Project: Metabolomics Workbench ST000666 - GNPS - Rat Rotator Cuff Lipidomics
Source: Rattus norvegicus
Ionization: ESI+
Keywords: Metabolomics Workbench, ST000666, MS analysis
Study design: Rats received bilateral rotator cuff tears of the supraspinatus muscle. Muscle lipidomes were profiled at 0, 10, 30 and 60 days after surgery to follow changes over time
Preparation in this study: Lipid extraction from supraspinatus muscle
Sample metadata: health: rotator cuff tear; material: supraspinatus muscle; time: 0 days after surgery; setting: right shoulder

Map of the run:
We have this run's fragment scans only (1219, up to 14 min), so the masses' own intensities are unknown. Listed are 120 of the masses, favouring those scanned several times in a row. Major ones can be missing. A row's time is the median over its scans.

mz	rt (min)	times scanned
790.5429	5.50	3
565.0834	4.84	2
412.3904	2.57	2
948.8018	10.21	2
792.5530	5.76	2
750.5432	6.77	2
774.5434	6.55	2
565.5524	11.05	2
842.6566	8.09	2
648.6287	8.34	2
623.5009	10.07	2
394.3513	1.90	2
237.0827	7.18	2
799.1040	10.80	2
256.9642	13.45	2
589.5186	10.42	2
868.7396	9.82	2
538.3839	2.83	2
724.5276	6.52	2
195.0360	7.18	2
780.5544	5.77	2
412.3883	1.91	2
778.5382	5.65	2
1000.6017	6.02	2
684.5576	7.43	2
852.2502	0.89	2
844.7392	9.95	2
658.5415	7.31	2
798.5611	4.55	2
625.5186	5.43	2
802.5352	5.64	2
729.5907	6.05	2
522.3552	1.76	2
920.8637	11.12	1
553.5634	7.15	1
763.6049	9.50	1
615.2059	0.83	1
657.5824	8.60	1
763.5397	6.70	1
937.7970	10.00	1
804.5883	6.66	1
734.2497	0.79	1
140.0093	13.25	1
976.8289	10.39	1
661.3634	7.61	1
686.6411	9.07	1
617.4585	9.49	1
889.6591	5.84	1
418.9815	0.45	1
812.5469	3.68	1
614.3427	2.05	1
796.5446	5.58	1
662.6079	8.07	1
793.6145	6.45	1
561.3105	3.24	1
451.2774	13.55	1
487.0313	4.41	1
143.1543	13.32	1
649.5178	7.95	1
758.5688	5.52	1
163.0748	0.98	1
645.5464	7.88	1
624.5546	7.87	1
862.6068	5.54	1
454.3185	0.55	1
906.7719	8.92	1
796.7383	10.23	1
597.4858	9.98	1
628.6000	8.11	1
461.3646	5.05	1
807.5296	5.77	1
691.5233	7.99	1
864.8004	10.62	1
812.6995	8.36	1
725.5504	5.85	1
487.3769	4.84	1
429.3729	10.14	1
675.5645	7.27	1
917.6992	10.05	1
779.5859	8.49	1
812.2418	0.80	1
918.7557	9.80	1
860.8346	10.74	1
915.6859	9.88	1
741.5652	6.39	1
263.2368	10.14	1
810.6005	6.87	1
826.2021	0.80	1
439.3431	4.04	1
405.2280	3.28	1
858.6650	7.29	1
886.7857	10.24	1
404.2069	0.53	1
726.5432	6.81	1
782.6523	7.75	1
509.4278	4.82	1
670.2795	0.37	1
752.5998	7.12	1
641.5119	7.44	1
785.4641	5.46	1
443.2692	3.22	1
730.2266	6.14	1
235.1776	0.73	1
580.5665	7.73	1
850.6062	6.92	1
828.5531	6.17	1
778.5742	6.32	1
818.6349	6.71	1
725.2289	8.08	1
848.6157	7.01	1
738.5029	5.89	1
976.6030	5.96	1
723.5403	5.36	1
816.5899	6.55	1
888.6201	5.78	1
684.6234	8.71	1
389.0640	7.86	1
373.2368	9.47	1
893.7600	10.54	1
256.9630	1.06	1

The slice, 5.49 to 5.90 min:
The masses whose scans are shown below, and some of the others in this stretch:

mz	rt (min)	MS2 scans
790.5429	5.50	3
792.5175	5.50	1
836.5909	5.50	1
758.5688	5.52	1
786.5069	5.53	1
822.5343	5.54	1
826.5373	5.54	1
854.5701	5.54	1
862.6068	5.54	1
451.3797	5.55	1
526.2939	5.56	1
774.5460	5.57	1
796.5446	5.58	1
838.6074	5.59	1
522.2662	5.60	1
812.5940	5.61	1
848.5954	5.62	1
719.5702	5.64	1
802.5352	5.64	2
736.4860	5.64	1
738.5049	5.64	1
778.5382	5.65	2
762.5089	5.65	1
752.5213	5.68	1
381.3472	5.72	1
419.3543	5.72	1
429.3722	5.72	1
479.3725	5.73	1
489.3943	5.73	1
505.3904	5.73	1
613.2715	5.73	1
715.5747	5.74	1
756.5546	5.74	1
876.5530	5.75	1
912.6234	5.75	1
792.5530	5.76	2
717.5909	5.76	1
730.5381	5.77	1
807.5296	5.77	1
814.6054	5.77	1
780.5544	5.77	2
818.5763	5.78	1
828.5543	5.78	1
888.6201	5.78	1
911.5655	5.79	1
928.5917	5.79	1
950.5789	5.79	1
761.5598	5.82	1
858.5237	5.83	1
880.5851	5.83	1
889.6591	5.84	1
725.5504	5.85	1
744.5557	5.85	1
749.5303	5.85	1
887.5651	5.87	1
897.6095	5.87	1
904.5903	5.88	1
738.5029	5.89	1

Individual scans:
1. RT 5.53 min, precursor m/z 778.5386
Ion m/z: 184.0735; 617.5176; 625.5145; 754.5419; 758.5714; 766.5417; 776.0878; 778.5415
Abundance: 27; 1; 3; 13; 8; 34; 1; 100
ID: Lipid: PC 36:6 (C44H76NO8P, [M+H]+).
Peaks: 778.5415: precursor | 184.0735: C5H15NO4P+

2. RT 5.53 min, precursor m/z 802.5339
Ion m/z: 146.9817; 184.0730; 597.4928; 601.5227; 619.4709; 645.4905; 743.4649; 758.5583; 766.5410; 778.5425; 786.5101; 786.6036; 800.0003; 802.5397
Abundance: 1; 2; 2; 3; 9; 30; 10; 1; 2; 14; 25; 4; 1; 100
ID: Probably PC 38:8, C46H76NO8P, as [M+H]+.
Peaks: 802.5397: precursor | 786.5101: C45H73NO8P+ loss of CH4 | 743.4649: C43H68O8P+ loss of C3H9N | 645.4905: C43H65O4+ | 184.0730: C5H15NO4P+

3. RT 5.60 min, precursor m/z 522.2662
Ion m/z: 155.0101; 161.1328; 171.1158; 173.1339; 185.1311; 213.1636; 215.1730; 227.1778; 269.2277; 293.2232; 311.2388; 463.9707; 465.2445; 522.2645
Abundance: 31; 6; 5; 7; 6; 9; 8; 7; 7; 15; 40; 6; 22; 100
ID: Low-mass fragments fit 161.1328 C12H17+.

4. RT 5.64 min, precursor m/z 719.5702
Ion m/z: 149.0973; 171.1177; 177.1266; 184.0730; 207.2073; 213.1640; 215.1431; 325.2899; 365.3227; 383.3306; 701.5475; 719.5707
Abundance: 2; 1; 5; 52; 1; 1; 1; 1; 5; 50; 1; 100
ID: Tentatively the lipid SM 34:1;O3 (C39H79N2O7P, [M+H]+).
Peaks: 719.5707: precursor | 383.3306: C27H43O+ | 184.0730: C5H15NO4P+ | 177.1266: C12H17O+

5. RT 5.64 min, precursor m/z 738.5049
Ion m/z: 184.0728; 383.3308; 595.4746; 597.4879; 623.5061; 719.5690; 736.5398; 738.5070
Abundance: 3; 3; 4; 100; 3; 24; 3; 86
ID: phosphatidylethanolamine; PE 36:5; C41H72NO8P; [M+H]+. Sum composition; the individual chains are not resolved.
Peaks: 738.5070: precursor | 597.4879: C39H65O4+

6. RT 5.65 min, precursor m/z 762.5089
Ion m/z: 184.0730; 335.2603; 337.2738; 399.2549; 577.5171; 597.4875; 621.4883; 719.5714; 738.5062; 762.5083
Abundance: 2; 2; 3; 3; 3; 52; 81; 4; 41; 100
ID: Level 3: PE 38:7 | C43H72NO8P | [M+H]+. Sum composition; the individual chains are not resolved.
Peaks: 762.5083: precursor | 621.4883: C41H65O4+

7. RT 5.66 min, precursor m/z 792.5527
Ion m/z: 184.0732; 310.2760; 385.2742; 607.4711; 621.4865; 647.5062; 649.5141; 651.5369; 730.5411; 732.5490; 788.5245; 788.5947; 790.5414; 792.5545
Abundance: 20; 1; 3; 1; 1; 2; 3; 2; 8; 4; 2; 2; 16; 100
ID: Ion formula probably C45H79NO8P+.
Peaks: 792.5545: precursor | 732.5490: C44H77O6P+• | 651.5369: C43H71O4+ | 647.5062: C43H67O4+ | 385.2742: C25H37O3+ | 184.0732: C5H15NO4P+

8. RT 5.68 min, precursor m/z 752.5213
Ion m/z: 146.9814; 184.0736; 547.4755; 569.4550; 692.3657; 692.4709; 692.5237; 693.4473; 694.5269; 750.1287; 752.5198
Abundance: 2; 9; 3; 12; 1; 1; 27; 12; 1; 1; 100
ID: Tentatively the lipid PC 32:2 (C40H76NO8P, [M+Na]+).
Peaks: 752.5198: precursor | 693.4473: C37H67NaO8P+ loss of C3H9N | 146.9814: C2H5NaO4P+

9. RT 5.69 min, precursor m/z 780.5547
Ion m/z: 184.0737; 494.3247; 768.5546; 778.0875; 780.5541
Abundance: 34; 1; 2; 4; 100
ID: PC 36:5, C44H78NO8P, [M+H]+; phosphatidylcholine by its class-specific fragments.
Peaks: 780.5541: precursor | 184.0737: C5H15NO4P+

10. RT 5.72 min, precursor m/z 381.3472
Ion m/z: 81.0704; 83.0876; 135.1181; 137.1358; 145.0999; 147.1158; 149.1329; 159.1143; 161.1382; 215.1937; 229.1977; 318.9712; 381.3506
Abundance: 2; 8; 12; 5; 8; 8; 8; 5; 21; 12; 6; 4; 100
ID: Low-mass fragments fit 149.1329 C11H17+, 81.0704 C6H9+.

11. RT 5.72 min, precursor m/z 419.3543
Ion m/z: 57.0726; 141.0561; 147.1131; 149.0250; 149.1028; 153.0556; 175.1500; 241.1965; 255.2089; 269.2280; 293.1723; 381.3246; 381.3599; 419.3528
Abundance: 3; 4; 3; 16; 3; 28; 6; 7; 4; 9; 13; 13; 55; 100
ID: Ion formula probably C27H47O3+. A better scan would help confirm this.

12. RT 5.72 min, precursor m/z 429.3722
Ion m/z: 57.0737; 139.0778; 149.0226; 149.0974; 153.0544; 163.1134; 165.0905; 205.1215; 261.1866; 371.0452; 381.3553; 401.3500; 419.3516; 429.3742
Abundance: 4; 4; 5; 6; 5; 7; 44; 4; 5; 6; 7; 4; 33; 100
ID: The ion is C29H49O2+.

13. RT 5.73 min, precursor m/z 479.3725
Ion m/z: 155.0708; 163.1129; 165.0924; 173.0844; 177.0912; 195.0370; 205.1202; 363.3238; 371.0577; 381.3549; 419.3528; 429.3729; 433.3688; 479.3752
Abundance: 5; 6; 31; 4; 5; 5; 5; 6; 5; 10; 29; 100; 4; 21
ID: Ion formula probably C29H51O5+.

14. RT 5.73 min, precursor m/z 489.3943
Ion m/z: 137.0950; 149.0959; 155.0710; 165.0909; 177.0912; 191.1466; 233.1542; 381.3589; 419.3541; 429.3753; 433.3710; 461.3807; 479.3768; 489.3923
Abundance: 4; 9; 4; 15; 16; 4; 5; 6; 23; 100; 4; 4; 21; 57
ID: Ion formula probably C31H53O4+. A better scan would help confirm this.

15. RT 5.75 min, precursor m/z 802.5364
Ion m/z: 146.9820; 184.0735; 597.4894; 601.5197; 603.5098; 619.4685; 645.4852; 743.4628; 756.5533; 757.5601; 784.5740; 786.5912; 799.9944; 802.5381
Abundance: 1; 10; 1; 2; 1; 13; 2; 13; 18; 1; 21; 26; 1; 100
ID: The ion is C44H78NNaO8P+. This ion alone may not settle the call.

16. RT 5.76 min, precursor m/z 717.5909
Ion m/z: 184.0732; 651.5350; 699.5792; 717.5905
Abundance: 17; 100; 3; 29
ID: Tentatively the lipid SM 35:1;O2 (C40H81N2O6P, [M+H]+).
Peaks: 717.5905: precursor | 651.5350: C39H74NO4P+• | 184.0732: C5H15NO4P+

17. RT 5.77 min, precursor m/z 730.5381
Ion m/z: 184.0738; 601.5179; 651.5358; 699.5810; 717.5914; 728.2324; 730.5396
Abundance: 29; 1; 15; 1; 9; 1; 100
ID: PC 32:2, C40H76NO8P, [M+H]+; phosphatidylcholine by its class-specific fragments. Sum composition; the individual chains are not resolved.
Peaks: 730.5396: precursor | 184.0738: C5H15NO4P+

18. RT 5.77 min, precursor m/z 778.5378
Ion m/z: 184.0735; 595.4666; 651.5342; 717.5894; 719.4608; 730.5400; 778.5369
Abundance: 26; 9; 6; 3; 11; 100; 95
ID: Probably PC 34:3, C42H78NO8P, as [M+Na]+. This ion alone may not settle the call.
Peaks: 778.5369: precursor | 730.5400: C40H77NO8P+ loss of C2HNa | 719.4608: C39H69NaO8P+ loss of C3H9N

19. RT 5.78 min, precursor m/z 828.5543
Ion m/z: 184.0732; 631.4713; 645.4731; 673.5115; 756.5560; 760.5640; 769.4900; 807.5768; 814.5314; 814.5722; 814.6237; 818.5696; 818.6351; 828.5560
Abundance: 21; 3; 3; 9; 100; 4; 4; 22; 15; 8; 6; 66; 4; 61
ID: Ion formula probably C48H79NO8P+.

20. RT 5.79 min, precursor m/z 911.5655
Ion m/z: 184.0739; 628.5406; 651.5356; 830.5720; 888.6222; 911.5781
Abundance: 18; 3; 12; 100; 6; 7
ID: Ion formula probably C49H84O13P+. A better scan would help confirm this.

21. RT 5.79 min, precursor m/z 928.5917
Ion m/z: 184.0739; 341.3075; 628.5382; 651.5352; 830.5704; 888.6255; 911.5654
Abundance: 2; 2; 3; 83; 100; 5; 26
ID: The ion is C49H87NO13P+.
Peaks: 911.5654: C49H84O13P+ loss of NH3 | 830.5704: C48H81NO8P+

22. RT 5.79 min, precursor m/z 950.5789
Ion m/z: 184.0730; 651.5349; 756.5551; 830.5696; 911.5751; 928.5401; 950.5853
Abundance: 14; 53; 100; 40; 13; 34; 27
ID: Ion formula probably C49H86NNaO13P+. This ion alone may not settle the call.

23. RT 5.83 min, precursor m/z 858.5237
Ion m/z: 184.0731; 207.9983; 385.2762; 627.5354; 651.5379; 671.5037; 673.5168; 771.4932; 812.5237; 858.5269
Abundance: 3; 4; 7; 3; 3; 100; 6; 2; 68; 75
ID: Tentatively the lipid PS 40:6 (C46H78NO10P, [M+Na]+). This ion alone may not settle the call.
Peaks: 858.5269: precursor | 812.5237: C45H76NNaO8P+ loss of CH2O2 | 207.9983: C3H8NNaO6P+

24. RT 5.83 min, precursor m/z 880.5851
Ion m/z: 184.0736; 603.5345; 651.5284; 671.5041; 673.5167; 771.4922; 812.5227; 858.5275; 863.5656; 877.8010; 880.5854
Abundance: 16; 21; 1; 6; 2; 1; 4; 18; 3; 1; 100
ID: Fragments are those of a phosphatidylcholine. Mass fits PC 44:11, C52H82NO8P, as [M+H]+. Only the total of carbons and double bonds is known.
Peaks: 880.5854: precursor | 812.5227: C47H75NO8P+ loss of C5H8 | 771.4922: C45H72O8P+ | 603.5345: C39H71O4+ | 184.0736: C5H15NO4P+

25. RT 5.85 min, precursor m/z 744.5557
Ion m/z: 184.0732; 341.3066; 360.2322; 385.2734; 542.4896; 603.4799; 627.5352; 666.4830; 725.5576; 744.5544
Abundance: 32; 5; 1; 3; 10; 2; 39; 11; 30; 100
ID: The ion is C41H79NO8P+.
Peaks: 744.5544: precursor | 666.4830: C38H69NO6P+ | 341.3066: C21H41O3+ | 184.0732: C5H15NO4P+

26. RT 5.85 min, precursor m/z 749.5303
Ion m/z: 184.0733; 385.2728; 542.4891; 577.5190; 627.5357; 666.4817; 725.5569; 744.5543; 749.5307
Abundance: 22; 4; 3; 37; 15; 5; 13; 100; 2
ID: Ion formula probably C40H78O10P+. Much of the strong signal is not assigned to this ion.

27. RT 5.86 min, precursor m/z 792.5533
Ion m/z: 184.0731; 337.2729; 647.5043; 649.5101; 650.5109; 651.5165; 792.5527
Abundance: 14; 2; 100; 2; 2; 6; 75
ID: Ion formula probably C45H79NO8P+.
Peaks: 792.5527: precursor | 184.0731: C5H15NO4P+

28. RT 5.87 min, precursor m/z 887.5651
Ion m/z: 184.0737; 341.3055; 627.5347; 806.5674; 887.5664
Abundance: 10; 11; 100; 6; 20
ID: Tentatively the lipid PI 38:4 (C47H83O13P, [M+H]+).
Peaks: 887.5664: precursor | 627.5347: C41H71O4+ | 341.3055: C21H41O3+

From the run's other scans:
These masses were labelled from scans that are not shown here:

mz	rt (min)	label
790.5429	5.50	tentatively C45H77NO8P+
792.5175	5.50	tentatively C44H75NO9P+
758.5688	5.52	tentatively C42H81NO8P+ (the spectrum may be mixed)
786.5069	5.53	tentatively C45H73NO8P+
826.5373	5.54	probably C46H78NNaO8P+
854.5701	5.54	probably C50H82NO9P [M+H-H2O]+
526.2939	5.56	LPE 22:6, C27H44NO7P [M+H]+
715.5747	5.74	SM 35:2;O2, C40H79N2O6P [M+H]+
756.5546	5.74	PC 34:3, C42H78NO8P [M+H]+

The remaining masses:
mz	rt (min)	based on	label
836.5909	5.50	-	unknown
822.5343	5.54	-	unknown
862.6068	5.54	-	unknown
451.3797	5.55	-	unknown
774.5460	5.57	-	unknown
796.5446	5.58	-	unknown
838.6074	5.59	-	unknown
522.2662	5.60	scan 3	unknown
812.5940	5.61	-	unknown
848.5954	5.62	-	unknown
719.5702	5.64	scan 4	tentatively SM 34:1;O3, C39H79N2O7P [M+H]+
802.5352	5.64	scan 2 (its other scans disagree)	likely PC 38:8, C46H76NO8P [M+H]+
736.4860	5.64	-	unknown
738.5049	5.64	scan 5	PE 36:5, C41H72NO8P [M+H]+
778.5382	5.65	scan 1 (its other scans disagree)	PC 36:6, C44H76NO8P [M+H]+
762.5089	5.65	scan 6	PE 38:7, C43H72NO8P [M+H]+
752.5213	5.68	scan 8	tentatively PC 32:2, C40H76NO8P [M+Na]+
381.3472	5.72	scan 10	unknown
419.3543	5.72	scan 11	tentatively C27H47O3+
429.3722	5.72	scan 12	probably C29H49O2+
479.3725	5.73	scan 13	tentatively C29H51O5+
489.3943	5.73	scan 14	tentatively C31H53O4+
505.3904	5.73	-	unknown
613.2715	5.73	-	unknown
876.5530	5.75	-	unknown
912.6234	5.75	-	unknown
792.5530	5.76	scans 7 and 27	tentatively C45H79NO8P+
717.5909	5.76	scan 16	tentatively SM 35:1;O2, C40H81N2O6P [M+H]+
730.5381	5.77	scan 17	PC 32:2, C40H76NO8P [M+H]+
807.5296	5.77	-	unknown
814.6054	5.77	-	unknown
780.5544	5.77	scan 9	PC 36:5, C44H78NO8P [M+H]+
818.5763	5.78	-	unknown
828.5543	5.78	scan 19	tentatively C48H79NO8P+
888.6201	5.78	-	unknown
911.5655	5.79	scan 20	tentatively C49H84O13P+
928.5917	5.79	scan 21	C49H87NO13P+
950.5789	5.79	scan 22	tentatively C49H86NNaO13P+
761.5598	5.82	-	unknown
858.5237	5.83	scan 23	tentatively PS 40:6, C46H78NO10P [M+Na]+
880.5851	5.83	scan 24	PC 44:11, C52H82NO8P [M+H]+
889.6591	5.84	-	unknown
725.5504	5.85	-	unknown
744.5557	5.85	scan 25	C41H79NO8P+
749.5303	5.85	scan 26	tentatively C40H78O10P+ (the spectrum may be mixed)
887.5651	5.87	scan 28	tentatively PI 38:4, C47H83O13P [M+H]+
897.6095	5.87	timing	probably [M+NH4]+ of the molecule that gives 880.5851 (PC 44:11)
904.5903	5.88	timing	probably [M+NH4]+ of the molecule that gives 887.5651 (tentatively PI 38:4)
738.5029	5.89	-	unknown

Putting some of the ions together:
- At 5.83 min, 2 masses probably come from one molecule, PC 44:11 (C52H82NO8P): 880.5851 [M+H]+ and 897.6095 [M+NH4]+.
- At 5.87 min, 2 masses probably come from one molecule, tentatively PI 38:4 (C47H83O13P): 887.5651 [M+H]+ and 904.5903 [M+NH4]+.